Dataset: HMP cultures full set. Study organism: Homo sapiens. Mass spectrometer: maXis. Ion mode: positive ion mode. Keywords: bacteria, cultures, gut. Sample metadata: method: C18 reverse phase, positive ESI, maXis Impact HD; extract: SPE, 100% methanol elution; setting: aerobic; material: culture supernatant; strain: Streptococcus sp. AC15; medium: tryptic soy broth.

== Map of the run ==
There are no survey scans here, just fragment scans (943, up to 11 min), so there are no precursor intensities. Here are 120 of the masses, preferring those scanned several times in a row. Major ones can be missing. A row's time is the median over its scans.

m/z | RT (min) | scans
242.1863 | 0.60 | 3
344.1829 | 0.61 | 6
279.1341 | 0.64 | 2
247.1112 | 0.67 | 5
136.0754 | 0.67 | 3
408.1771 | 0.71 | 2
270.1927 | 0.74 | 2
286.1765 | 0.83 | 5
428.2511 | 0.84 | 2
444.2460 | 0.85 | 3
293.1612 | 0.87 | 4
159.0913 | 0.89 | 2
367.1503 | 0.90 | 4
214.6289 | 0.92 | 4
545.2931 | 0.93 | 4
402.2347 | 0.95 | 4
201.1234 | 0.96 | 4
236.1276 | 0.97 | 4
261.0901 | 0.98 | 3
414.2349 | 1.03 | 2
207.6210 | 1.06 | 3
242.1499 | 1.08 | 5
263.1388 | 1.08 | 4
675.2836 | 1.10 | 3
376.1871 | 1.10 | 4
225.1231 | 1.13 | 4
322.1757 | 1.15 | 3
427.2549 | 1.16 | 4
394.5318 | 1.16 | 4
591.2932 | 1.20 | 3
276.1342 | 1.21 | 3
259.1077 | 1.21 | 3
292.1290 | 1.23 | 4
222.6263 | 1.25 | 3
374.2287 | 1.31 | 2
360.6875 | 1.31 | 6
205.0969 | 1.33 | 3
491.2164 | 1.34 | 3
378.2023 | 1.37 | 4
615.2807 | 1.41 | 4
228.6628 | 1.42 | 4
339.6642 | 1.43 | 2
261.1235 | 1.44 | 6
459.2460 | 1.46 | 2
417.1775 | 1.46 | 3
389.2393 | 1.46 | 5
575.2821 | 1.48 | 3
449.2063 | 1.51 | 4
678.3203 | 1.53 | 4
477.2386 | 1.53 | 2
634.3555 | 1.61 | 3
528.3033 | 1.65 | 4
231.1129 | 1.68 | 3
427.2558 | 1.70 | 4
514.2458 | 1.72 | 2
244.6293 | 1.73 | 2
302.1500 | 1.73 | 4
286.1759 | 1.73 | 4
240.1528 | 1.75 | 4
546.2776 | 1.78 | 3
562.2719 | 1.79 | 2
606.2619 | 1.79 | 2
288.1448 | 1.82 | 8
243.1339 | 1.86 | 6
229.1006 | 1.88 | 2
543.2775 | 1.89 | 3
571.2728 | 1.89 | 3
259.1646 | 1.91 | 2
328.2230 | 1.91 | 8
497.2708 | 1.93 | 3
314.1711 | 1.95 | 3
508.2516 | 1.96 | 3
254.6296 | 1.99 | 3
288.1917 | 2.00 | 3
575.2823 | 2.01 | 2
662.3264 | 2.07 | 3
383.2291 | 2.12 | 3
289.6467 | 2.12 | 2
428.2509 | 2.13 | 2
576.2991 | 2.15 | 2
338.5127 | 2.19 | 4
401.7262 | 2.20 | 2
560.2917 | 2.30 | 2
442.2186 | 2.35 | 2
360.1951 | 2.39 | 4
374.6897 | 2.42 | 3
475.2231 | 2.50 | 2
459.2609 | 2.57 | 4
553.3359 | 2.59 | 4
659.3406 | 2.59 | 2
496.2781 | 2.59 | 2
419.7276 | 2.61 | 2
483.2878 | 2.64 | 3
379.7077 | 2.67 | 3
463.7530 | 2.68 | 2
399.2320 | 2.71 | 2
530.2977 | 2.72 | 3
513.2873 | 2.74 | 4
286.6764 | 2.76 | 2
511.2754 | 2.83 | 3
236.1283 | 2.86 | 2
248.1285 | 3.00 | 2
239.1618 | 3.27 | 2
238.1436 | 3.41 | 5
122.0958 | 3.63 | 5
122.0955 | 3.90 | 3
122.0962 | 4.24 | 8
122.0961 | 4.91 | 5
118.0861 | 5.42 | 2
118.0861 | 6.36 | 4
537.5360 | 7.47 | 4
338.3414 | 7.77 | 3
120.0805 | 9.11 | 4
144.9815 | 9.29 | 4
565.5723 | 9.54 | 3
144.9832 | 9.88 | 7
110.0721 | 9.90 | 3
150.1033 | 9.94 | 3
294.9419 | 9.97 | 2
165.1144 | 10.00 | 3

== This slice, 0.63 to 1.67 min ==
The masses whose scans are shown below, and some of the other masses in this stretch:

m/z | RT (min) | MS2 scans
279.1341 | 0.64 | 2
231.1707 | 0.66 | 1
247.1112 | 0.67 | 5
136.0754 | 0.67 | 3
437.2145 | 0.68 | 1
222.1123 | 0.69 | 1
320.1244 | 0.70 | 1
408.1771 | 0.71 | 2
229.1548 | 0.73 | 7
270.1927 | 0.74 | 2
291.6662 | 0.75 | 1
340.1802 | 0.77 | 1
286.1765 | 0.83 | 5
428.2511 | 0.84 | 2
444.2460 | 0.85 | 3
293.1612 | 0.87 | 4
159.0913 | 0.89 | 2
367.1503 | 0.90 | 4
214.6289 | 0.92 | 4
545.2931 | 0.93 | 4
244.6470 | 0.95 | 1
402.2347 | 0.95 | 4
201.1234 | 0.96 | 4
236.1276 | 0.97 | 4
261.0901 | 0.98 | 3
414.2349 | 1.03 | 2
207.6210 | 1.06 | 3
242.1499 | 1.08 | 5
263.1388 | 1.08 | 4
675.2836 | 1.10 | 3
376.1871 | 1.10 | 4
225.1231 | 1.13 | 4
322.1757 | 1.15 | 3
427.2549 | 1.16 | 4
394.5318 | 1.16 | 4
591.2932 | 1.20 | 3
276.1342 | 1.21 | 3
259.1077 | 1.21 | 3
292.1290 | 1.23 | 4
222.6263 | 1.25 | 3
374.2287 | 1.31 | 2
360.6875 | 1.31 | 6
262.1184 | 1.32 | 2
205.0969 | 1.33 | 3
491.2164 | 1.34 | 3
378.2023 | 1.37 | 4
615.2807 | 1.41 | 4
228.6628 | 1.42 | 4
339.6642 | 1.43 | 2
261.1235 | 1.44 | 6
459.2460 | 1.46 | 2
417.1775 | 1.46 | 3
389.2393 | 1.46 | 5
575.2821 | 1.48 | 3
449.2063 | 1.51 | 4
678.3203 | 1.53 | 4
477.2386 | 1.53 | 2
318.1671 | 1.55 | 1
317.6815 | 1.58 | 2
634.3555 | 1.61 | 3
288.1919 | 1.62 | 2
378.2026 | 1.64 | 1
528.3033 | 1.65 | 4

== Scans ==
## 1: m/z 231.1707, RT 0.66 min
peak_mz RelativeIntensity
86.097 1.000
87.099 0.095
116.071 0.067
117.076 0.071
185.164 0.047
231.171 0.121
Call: Composition C11H23N2O3+; not identified further. A better scan would help confirm this.
Peak formulas, by exact mass:
- 86.097: C5H12N+ (C6H11NO3 lost)
- 116.071: C5H10NO2+ (C6H13NO lost)
- 185.164: C10H21N2O+ (CH2O2 lost)
- 231.171: precursor

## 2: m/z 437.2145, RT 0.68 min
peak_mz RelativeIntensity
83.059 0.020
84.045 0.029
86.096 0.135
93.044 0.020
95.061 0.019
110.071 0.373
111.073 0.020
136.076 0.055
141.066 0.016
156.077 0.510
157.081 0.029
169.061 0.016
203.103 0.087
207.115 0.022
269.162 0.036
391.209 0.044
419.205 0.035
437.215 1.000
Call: Ion C19H29N6O6+, likely [M+H-H2O]+ of C19H30N6O7; structure open. A better scan would help confirm this.
Peak formulas, by exact mass:
- 84.045: C4H6NO+
- 86.096: C5H12N+
- 110.071: C5H8N3+
- 136.076: C8H10NO+
- 156.077: C6H10N3O2+
- 391.209: C18H27N6O4+ (CH2O2 lost)
- 419.205: C19H27N6O5+ (H2O lost)
- 437.215: precursor
Ranked candidates for C19H30N6O7 [M+H-H2O]+:
- CCC(C)C(NC(=O)CNC(=O)C(N)CCC(=O)O)C(=O)NC(Cc1cnc[nH]1)C(=O)O (in silico): 0.11
- something else: 0.89

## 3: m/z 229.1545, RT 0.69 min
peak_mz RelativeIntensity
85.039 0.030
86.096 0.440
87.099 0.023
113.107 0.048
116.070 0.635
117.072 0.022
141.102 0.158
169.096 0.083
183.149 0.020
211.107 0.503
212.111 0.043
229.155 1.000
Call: Tentatively 1-[(2S)-2-aminohexanoyl]pyrrolidine-2-carboxylic acid, CCCCC(N)C(=O)N1CCCC1C(=O)O or a related isomer (C11H20N2O3, [M+H]+).
Peak formulas, by exact mass:
- 85.039: C3H5N2O+ (C8H16O2 lost)
- 86.096: C5H12N+ (C6H9NO3 lost)
- 113.107: C6H13N2+ (C5H8O3 lost)
- 116.070: C5H10NO2+ (C6H11NO lost)
- 141.102: C7H13N2O+ (C4H8O2 lost)
- 169.096: C8H13N2O2+ (C3H8O lost)
- 229.155: precursor

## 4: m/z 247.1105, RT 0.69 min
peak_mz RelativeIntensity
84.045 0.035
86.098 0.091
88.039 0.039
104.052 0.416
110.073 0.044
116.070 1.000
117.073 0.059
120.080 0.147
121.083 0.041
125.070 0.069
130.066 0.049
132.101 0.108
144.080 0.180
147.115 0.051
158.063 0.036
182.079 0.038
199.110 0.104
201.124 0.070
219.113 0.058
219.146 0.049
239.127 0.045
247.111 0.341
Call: [M+H]+ of C10H18N2O3S; probably Methionylproline, CSCCC(N)C(=O)N1CCCC1C(=O)O or a near isomer.
Peak formulas, by exact mass:
- 104.052: C4H10NS+ (C6H9NO3 lost)
- 116.070: C5H10NO2+ (C5H9NOS lost)
- 125.070: C6H9N2O+ (C4H10O2S lost)
- 132.101: C6H14NO2+ (C4H5NOS lost)
- 144.080: C10H10N+
- 201.124: C9H17N2O3+ (CH2S lost)
- 247.111: precursor

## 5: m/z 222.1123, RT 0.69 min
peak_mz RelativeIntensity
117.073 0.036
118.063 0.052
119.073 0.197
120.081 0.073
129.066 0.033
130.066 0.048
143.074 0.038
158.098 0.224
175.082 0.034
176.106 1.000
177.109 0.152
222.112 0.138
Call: [M+H]+ of C12H15NO3; best candidate, uncertain: 2-(2-oxopropylamino)-3-phenylpropanoic acid, CC(=O)CNC(Cc1ccccc1)C(=O)O.
Peak formulas, by exact mass:
- 119.073: C8H9N+•
- 130.066: C9H8N+ (C3H8O3 lost)
- 176.106: C11H14NO+ (CH2O2 lost)
- 222.112: precursor
Ranked candidates for C12H15NO3 [M+H]+:
- 2-(2-oxopropylamino)-3-phenylpropanoic acid, CC(=O)CNC(Cc1ccccc1)C(=O)O: 0.52
- something else: 0.48

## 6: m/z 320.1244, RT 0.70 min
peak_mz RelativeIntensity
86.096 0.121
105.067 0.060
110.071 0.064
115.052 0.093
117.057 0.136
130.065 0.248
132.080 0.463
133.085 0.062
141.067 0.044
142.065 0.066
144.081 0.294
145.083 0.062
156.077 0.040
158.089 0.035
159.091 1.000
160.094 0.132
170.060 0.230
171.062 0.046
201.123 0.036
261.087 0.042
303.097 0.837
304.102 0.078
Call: Tentatively Tryptophyl-Aspartate, NC(Cc1c[nH]c2ccccc12)C(=O)NC(CC(=O)O)C(=O)O or a related isomer (C15H17N3O5, [M+H]+).
Peak formulas, by exact mass:
- 86.096: C5H12N+
- 110.071: C5H8N3+
- 117.057: C8H7N+•
- 130.065: C9H8N+ (C6H10N2O5 lost)
- 132.080: C9H10N+ (C6H8N2O5 lost)
- 142.065: C10H8N+ (C5H10N2O5 lost)
- 144.081: C10H10N+ (C5H8N2O5 lost)
- 156.077: C6H10N3O2+ (C9H8O3 lost)
- 159.091: C10H11N2+ (C5H7NO5 lost)
- 170.060: C11H8NO+ (C4H10N2O4 lost)
- 261.087: C13H13N2O4+ (C2H5NO lost)
- 303.097: C15H15N2O5+ (NH3 lost)

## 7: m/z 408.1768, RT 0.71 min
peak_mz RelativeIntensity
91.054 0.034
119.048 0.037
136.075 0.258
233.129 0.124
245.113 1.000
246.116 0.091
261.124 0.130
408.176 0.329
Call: [M+H]+ of C19H25N3O7; probably Tyr-Pro-Glu, NC(Cc1ccc(O)cc1)C(=O)N1CCCC1C(=O)NC(CCC(=O)O)C(=O)O or a near isomer. Class: Polypeptides.
Peak formulas, by exact mass:
- 136.075: C8H10NO+
- 233.129: C13H17N2O2+ (C6H9NO5 lost)
- 245.113: C10H17N2O5+ (C9H9NO2 lost)
- 261.124: C14H17N2O3+ (C5H9NO4 lost)
- 408.176: precursor

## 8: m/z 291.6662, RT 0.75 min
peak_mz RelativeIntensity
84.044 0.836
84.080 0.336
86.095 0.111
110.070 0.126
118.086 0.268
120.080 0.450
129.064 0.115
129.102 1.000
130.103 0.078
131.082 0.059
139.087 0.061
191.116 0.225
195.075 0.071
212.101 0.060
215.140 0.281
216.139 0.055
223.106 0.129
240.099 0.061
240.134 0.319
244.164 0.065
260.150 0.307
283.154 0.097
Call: Fragments with one fitting formula: 86.095 C5H12N+, 84.080 C5H10N+.

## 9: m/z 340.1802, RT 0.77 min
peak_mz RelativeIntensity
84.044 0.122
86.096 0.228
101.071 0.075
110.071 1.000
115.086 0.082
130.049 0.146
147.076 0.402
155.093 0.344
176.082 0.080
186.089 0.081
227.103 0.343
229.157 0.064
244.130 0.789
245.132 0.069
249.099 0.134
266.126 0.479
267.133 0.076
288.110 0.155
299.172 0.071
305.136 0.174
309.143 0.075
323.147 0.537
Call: Fragments with one fitting formula: 130.049 C5H8NO3+, 115.086 C5H11N2O+, 101.071 C4H9N2O+, 86.096 C5H12N+, 84.044 C4H6NO+.

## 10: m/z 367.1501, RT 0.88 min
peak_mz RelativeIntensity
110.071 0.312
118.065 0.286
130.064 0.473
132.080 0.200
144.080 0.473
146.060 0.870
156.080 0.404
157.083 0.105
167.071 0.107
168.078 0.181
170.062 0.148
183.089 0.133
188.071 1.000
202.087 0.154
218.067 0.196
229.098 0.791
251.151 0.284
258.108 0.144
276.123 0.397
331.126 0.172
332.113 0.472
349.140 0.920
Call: [M+H]+ of C17H22N2O7; best candidate, uncertain: 1-beta-D-Glucopyranosyl-L-tryptophan, NC(Cc1cn(C2OC(CO)C(O)C(O)C2O)c2ccccc12)C(=O)O.
Peak formulas, by exact mass:
- 118.065: C8H8N+
- 130.064: C9H8N+
- 132.080: C9H10N+
- 144.080: C10H10N+
- 146.060: C9H8NO+
- 156.080: C11H10N+
- 167.071: C9H11O3+
- 168.078: C9H12O3+•
- 183.089: C9H13NO3+•
- 188.071: C11H10NO2+ (C6H13NO5 lost)
- 202.087: C12H12NO2+ (C5H11NO5 lost)
- 218.067: C8H12NO6+ (C9H11NO lost)
- 229.098: C13H13N2O2+ (C4H10O5 lost)
- 251.151: C14H21NO3+•
- 258.108: C12H18O6+•
- 276.123: C15H18NO4+ (C2H5NO3 lost)
- 331.126: C17H19N2O5+ (2 H2O lost)
- 332.113: C17H18NO6+ (H2O + NH3 lost)
- 349.140: C17H21N2O6+ (H2O lost)
Ranked candidates for C17H22N2O7 [M+H]+:
- 1-beta-D-Glucopyranosyl-L-tryptophan, NC(Cc1cn(C2OC(CO)C(O)C(O)C2O)c2ccccc12)C(=O)O: 0.68
- Tryptophan 2-C-mannoside, NC(Cc1c(C2OC(CO)C(O)C(O)C2O)[nH]c2ccccc12)C(=O)O: 0.09
- something else: 0.23

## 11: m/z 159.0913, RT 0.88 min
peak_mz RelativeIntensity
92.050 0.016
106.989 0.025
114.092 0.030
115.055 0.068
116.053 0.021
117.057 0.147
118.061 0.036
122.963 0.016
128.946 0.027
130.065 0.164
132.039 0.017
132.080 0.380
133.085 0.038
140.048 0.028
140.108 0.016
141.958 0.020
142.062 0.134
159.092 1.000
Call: Composition C10H11N2+; not identified further. A better scan would help confirm this.
Peak formulas, by exact mass:
- 92.050: C6H6N+ (C4H5N lost)
- 115.055: C9H7+ (CH4N2 lost)
- 117.057: C8H7N+•
- 130.065: C9H8N+ (CH3N lost)
- 132.080: C9H10N+ (HCN lost)
- 159.092: precursor
Ranked candidates:
- 1,2,3,4-tetrahydropyrrolo[2,3-b]indole, c1ccc2c3c([nH]c2c1)NCC3 as [M+H]+: 0.17
- 2-amino-1-(1H-indol-3-yl)ethanol, NCC(O)c1c[nH]c2ccccc12 as [M+H-H2O]+: 0.03
- something else: 0.80

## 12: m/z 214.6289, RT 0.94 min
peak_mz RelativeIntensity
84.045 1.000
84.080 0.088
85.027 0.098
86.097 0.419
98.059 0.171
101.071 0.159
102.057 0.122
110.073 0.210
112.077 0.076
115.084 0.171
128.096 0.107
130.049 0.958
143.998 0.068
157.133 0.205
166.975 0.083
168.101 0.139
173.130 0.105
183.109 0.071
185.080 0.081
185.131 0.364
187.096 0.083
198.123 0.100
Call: Not annotated.

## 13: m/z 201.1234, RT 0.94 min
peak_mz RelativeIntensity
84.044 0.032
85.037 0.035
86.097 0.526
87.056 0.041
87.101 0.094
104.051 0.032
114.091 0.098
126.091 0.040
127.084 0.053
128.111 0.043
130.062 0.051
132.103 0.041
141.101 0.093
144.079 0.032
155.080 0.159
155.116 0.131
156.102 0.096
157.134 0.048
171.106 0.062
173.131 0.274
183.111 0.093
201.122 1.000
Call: Ion C9H17N2O3+, likely [M+H]+ of C9H16N2O3; structure open.

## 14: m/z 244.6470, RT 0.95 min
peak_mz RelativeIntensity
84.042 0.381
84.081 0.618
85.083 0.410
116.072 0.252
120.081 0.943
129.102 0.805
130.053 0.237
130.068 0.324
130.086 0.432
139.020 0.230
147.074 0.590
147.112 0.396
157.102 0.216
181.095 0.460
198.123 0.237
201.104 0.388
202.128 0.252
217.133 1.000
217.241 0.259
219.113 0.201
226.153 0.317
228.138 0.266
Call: Unknown.

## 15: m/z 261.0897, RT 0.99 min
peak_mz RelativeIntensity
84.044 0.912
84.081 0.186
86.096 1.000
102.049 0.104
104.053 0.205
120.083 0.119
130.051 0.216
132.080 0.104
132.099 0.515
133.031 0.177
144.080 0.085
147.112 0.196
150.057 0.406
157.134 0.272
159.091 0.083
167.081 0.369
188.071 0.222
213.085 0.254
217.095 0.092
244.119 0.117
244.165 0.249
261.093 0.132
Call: Tentatively PyroGlu-Met, CSCCC(NC(=O)C1CCC(=O)N1)C(=O)O or a related isomer (C10H16N2O4S, [M+H]+). Class: Carboxylic acids and derivatives.
Peak formulas, by exact mass:
- 84.044: C4H6NO+ (C6H11NO3S lost)
- 84.081: C5H10N+ (C5H7NO4S lost)
- 86.096: C5H12N+ (C5H5NO4S lost)
- 104.053: C4H10NS+ (C6H7NO4 lost)
- 130.051: C5H8NO3+ (C5H9NOS lost)
- 132.080: C9H10N+
- 133.031: C5H9O2S+ (C5H8N2O2 lost)
- 147.112: C6H15N2O2+ (C4H2O2S lost)
- 150.057: C5H12NO2S+ (C5H5NO2 lost)
- 157.134: C8H17N2O+ (C2O3S lost)
- 159.091: C10H11N2+
- 167.081: C8H11N2O2+ (C2H6O2S lost)
- 213.085: C9H13N2O4+ (CH4S lost)
- 261.093: precursor

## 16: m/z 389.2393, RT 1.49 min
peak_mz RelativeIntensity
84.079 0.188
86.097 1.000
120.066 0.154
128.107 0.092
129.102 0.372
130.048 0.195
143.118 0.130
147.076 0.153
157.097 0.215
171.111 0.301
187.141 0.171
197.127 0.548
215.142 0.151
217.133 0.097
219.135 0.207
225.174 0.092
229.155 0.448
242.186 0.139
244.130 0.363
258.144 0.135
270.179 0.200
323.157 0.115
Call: Tentative composition C17H33N4O6+.
Peak formulas, by exact mass:
- 86.097: C5H12N+
- 128.107: C7H14NO+
- 129.102: C6H13N2O+
- 143.118: C7H15N2O+
- 147.076: C5H11N2O3+
- 157.097: C7H13N2O2+
- 197.127: C10H17N2O2+ (C7H16N2O4 lost)
- 215.142: C15H19O+
- 219.135: C9H19N2O4+ (C8H14N2O2 lost)
- 229.155: C11H21N2O3+ (C6H12N2O3 lost)
- 242.186: C12H24N3O2+ (C5H9NO4 lost)
- 258.144: C11H20N3O4+ (C6H13NO2 lost)
- 270.179: C13H24N3O3+ (C4H9NO3 lost)

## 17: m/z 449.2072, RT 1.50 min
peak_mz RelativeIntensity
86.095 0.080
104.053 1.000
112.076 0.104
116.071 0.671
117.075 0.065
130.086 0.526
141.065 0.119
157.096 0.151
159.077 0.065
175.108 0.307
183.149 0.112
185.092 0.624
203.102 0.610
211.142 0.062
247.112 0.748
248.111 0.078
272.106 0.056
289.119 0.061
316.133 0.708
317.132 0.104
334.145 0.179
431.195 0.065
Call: [M+H]+ of C18H32N4O7S; probably CSCCC(NC(=O)C(NC(=O)C(N)C(C)O)C(C)O)C(=O)N1CCCC1C(=O)O or a near isomer.
Peak formulas, by exact mass:
- 104.053: C4H10NS+
- 112.076: C6H10NO+
- 116.071: C5H10NO2+
- 130.086: C6H12NO2+
- 141.065: C6H9N2O2+
- 157.096: C7H13N2O2+
- 159.077: C6H11N2O3+
- 175.108: C7H15N2O3+
- 183.149: C10H19N2O+
- 185.092: C8H13N2O3+
- 203.102: C8H15N2O4+
- 247.112: C10H19N2O3S+
- 272.106: C11H18N3O3S+ (C7H15NO4 lost)
- 431.195: C18H31N4O6S+ (H2O lost)

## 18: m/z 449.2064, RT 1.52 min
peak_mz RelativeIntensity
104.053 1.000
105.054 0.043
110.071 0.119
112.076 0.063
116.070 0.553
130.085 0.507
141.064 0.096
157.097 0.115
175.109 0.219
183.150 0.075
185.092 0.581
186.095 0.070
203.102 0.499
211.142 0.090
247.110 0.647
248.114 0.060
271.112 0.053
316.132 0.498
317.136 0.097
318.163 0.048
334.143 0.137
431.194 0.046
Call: Tentatively CSCCC(NC(=O)C(NC(=O)C(N)C(C)O)C(C)O)C(=O)N1CCCC1C(=O)O or a related isomer (C18H32N4O7S, [M+H]+). Class: Carboxylic acids and derivatives.
Peak formulas, by exact mass:
- 104.053: C4H10NS+
- 110.071: C5H8N3+
- 112.076: C6H10NO+
- 116.070: C5H10NO2+
- 130.085: C6H12NO2+
- 157.097: C7H13N2O2+
- 175.109: C7H15N2O3+
- 183.150: C10H19N2O+
- 185.092: C8H13N2O3+
- 203.102: C8H15N2O4+
- 211.142: C11H19N2O2+
- 247.110: C10H19N2O3S+
- 271.112: C12H19N2O3S+ (C6H14N2O4 lost)
- 316.132: C13H22N3O4S+ (C5H11NO3 lost)
- 318.163: C17H24N3OS+
- 334.143: C13H24N3O5S+ (C5H9NO2 lost)
- 431.194: C18H31N4O6S+ (H2O lost)

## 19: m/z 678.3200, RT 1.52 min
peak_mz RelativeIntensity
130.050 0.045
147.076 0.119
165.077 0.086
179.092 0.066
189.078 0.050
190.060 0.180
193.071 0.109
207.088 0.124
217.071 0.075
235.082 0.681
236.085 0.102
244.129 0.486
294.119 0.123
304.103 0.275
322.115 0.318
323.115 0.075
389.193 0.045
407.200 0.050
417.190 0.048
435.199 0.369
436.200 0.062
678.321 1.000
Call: Tentative composition C29H44N9O10+.
Peak formulas, by exact mass:
- 130.050: C5H8NO3+
- 147.076: C5H11N2O3+
- 189.078: C9H9N4O+
- 190.060: C9H8N3O2+
- 207.088: C9H11N4O2+
- 678.321: precursor

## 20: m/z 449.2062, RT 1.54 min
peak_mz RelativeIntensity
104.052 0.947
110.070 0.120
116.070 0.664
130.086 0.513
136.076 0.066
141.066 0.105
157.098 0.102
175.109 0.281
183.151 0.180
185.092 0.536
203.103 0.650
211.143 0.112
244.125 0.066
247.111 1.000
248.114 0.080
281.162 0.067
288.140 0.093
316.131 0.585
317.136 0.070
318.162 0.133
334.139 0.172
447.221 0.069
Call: [M+H]+ of C18H32N4O7S; probably CSCCC(NC(=O)C(NC(=O)C(N)C(C)O)C(C)O)C(=O)N1CCCC1C(=O)O or a near isomer.
Peak formulas, by exact mass:
- 104.052: C4H10NS+
- 110.070: C5H8N3+
- 116.070: C5H10NO2+
- 130.086: C6H12NO2+
- 136.076: C8H10NO+
- 141.066: C6H9N2O2+
- 157.098: C7H13N2O2+
- 175.109: C10H13N3+•
- 185.092: C8H13N2O3+
- 203.103: C8H15N2O4+
- 211.143: C11H19N2O2+
- 247.111: C10H19N2O3S+
- 288.140: C17H22NOS+
- 318.162: C17H24N3OS+
- 334.139: C16H20N3O5+

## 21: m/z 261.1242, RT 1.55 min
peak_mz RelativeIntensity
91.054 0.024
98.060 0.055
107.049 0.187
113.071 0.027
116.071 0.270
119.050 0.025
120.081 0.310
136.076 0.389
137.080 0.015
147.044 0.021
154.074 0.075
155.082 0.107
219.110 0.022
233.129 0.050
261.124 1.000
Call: [M+H]+ of C14H16N2O3; probably cyclo(tyrosyl-prolyl), O=C1NC(Cc2ccc(O)cc2)C(=O)N2CCCC12 or a near isomer.
Peak formulas, by exact mass:
- 91.054: C7H7+ (C7H10N2O3 lost)
- 98.060: C5H8NO+ (C9H9NO2 lost)
- 107.049: C7H7O+ (C7H10N2O2 lost)
- 113.071: C5H9N2O+ (C9H8O2 lost)
- 116.071: C5H10NO2+ (C9H7NO lost)
- 119.050: C8H7O+ (C6H10N2O2 lost)
- 136.076: C8H10NO+ (C6H7NO2 lost)
- 147.044: C9H7O2+ (C5H10N2O lost)
- 154.074: C7H10N2O2+•
- 155.082: C7H11N2O2+ (C7H6O lost)
- 233.129: C13H17N2O2+ (CO lost)
- 261.124: precursor

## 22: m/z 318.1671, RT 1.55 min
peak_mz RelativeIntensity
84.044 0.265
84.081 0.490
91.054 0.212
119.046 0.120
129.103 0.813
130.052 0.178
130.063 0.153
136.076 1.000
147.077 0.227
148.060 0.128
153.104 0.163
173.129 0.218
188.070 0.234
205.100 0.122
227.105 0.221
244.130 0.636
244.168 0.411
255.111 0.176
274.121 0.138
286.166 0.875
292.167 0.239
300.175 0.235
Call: Tentative composition C13H24N3O6+. A better scan would help confirm this.
Peak formulas, by exact mass:
- 84.044: C4H6NO+
- 84.081: C5H10N+
- 91.054: C7H7+
- 129.103: C6H13N2O+ (C7H11NO5 lost)
- 130.052: C8H6N2+•
- 136.076: C8H10NO+ (C5H14N2O5 lost)
- 147.077: C5H11N2O3+ (C8H13NO3 lost)
- 148.060: C5H10NO4+ (C8H14N2O2 lost)
- 173.129: C8H17N2O2+ (C5H7NO4 lost)
- 188.070: C11H10NO2+
- 227.105: C13H13N3O+•
- 244.130: C10H18N3O4+ (C3H6O2 lost)
- 255.111: C12H17NO5+•

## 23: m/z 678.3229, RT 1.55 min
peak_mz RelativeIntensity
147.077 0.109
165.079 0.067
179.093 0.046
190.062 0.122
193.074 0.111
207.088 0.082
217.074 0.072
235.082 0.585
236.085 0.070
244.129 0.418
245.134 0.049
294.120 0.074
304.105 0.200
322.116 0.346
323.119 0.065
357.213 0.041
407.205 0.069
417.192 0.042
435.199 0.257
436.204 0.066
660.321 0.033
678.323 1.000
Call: Tentative composition C29H44N9O10+.
Peak formulas, by exact mass:
- 147.077: C5H11N2O3+
- 165.079: C9H11NO2+•
- 179.093: C8H11N4O+
- 190.062: C9H8N3O2+
- 193.074: C13H9N2+
- 207.088: C9H11N4O2+
- 217.074: C15H9N2+
- 678.323: precursor

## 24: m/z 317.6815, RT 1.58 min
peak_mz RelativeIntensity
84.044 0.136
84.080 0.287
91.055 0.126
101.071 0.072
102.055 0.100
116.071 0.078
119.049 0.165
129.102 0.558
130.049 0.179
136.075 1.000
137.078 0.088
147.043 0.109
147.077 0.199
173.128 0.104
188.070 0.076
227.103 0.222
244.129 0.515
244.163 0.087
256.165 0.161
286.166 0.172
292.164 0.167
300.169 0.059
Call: Fragments with one fitting formula: 116.071 C5H10NO2+, 102.055 C4H8NO2+, 101.071 C4H9N2O+, 91.055 C7H7+, 84.080 C5H10N+, 84.044 C4H6NO+.

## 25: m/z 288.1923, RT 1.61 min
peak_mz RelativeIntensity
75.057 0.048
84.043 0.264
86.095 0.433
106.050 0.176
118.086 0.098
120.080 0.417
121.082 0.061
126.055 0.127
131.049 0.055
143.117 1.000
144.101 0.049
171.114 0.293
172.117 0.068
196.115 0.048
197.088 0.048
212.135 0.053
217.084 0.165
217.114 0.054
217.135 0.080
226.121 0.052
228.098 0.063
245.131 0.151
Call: Ion C13H26N3O4+, likely [M+H]+ of C13H25N3O4; structure open. A better scan would help confirm this.
Peak formulas, by exact mass:
- 106.050: C3H8NO3+ (C10H18N2O lost)
- 118.086: C5H12NO2+ (C8H14N2O2 lost)
- 126.055: C6H8NO2+ (C7H18N2O2 lost)
- 131.049: C9H7O+
- 143.117: C7H15N2O+ (C6H11NO3 lost)
- 144.101: C7H14NO2+ (C6H12N2O2 lost)
- 217.135: C13H17N2O+
Ranked candidates for C13H25N3O4 [M+H]+:
- Gly-Ile-Val, CCC(C)C(NC(=O)CN)C(=O)NC(C(=O)O)C(C)C: 0.25
- Gly-Leu-Val, CC(C)CC(NC(=O)CN)C(=O)NC(C(=O)O)C(C)C: 0.08
- something else: 0.67

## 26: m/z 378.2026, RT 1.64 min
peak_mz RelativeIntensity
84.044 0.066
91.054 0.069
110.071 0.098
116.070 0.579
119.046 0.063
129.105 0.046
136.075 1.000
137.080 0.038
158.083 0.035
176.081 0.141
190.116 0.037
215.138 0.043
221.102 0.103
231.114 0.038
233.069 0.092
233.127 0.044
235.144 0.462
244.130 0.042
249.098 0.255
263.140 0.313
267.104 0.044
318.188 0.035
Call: Tentatively Tyr-Val-Pro, CC(C)C(NC(=O)C(N)Cc1ccc(O)cc1)C(=O)N1CCCC1C(=O)O or a related isomer (C19H27N3O5, [M+H]+).
Peak formulas, by exact mass:
- 84.044: C4H6NO+
- 91.054: C7H7+
- 110.071: C5H8N3+
- 116.070: C5H10NO2+
- 119.046: C3H7N2O3+
- 136.075: C8H10NO+
- 176.081: C9H10N3O+
- 215.138: C10H19N2O3+ (C9H9NO2 lost)
- 233.127: C13H17N2O2+ (C6H11NO3 lost)
- 235.144: C13H19N2O2+ (C6H9NO3 lost)
- 244.130: C10H18N3O4+ (C9H10O lost)
- 249.098: C13H15NO4+•
- 263.140: C14H19N2O3+ (C5H9NO2 lost)

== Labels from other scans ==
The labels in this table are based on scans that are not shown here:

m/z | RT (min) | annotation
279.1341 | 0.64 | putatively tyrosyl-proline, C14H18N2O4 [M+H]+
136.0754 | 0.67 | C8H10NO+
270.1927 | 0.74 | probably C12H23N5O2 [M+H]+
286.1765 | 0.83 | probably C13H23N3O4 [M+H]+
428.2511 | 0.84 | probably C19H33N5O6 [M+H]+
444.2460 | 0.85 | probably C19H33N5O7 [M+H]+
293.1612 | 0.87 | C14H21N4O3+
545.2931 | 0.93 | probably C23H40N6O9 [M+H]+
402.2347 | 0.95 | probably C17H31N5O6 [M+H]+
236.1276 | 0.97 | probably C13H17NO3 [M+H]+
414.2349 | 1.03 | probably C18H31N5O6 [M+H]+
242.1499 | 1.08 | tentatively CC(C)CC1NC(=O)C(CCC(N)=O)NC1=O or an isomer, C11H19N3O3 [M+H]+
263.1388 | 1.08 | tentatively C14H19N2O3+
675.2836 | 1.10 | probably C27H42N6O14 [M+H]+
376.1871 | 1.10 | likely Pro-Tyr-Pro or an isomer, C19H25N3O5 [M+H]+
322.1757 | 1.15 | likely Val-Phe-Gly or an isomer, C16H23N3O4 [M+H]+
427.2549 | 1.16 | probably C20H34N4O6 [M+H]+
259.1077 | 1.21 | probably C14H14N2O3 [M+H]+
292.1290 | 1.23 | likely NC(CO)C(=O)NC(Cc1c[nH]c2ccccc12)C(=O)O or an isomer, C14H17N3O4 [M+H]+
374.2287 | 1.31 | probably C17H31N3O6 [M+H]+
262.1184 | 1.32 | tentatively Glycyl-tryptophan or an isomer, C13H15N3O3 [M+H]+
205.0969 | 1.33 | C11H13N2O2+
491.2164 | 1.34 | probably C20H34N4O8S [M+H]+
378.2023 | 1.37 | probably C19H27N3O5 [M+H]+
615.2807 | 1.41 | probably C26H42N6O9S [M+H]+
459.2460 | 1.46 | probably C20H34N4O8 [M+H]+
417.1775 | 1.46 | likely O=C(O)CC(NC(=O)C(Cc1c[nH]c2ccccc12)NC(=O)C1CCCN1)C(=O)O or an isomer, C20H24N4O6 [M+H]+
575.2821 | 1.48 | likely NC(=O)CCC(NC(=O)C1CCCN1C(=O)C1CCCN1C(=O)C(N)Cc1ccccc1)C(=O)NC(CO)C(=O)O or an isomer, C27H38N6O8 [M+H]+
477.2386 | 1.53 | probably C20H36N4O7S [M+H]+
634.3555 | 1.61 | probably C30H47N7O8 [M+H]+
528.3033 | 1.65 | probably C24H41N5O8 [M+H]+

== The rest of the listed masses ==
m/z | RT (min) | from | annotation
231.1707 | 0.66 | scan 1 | probably C11H23N2O3+
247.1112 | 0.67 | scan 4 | likely Methionylproline or an isomer, C10H18N2O3S [M+H]+
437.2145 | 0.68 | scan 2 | probably C19H30N6O7 [M+H-H2O]+
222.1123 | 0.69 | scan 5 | tentatively 2-(2-oxopropylamino)-3-phenylpropanoic acid, C12H15NO3 [M+H]+
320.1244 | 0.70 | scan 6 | tentatively Tryptophyl-Aspartate or an isomer, C15H17N3O5 [M+H]+
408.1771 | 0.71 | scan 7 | likely Tyr-Pro-Glu or an isomer, C19H25N3O7 [M+H]+
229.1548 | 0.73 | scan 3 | tentatively 1-[(2S)-2-aminohexanoyl]pyrrolidine-2-carboxylic acid or an isomer, C11H20N2O3 [M+H]+
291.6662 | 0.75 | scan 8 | no label
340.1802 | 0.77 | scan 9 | no label
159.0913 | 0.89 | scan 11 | probably C10H11N2+
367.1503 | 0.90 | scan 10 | tentatively 1-beta-D-Glucopyranosyl-L-tryptophan, C17H22N2O7 [M+H]+
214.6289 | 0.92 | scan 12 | no label
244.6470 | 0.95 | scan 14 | no label
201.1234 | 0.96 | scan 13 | probably C9H16N2O3 [M+H]+
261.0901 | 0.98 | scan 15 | tentatively PyroGlu-Met or an isomer, C10H16N2O4S [M+H]+
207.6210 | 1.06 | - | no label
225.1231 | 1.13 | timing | probably [M+H-NH3]+ of the molecule that gives 242.1499 (tentatively CC(C)CC1NC(=O)C(CCC(N)=O)NC1=O or an isomer)
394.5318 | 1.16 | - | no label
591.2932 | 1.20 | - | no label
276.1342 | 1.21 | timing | probably [M+NH4]+ of the molecule that gives 259.1077 (C14H14N2O3)
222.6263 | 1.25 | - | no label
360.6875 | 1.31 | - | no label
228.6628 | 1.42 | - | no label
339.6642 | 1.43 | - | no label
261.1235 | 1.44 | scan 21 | likely cyclo(tyrosyl-prolyl) or an isomer, C14H16N2O3 [M+H]+
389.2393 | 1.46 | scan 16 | tentatively C17H33N4O6+
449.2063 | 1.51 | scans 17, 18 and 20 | likely CSCCC(NC(=O)C(NC(=O)C(N)C(C)O)C(C)O)C(=O)N1CCCC1C(=O)O or an isomer, C18H32N4O7S [M+H]+
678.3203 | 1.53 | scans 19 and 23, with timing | tentatively C29H44N9O10+, though it may just be [M+2Na-H]+ of the molecule that gives 634.3555 (C30H47N7O8)
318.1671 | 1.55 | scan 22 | tentatively C13H24N3O6+
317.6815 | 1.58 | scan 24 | no label
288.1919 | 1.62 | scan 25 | probably C13H25N3O4 [M+H]+
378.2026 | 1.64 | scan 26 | tentatively Tyr-Val-Pro or an isomer, C19H27N3O5 [M+H]+

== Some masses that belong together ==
- At 1.08 min, 2 masses probably come from one molecule, tentatively CC(C)CC1NC(=O)C(CCC(N)=O)NC1=O or an isomer (C11H19N3O3): 242.1499 [M+H]+ and 225.1231 [M+H-NH3]+.
- At 1.21 min, 2 masses probably come from one molecule, C14H14N2O3: 259.1077 [M+H]+ and 276.1342 [M+NH4]+.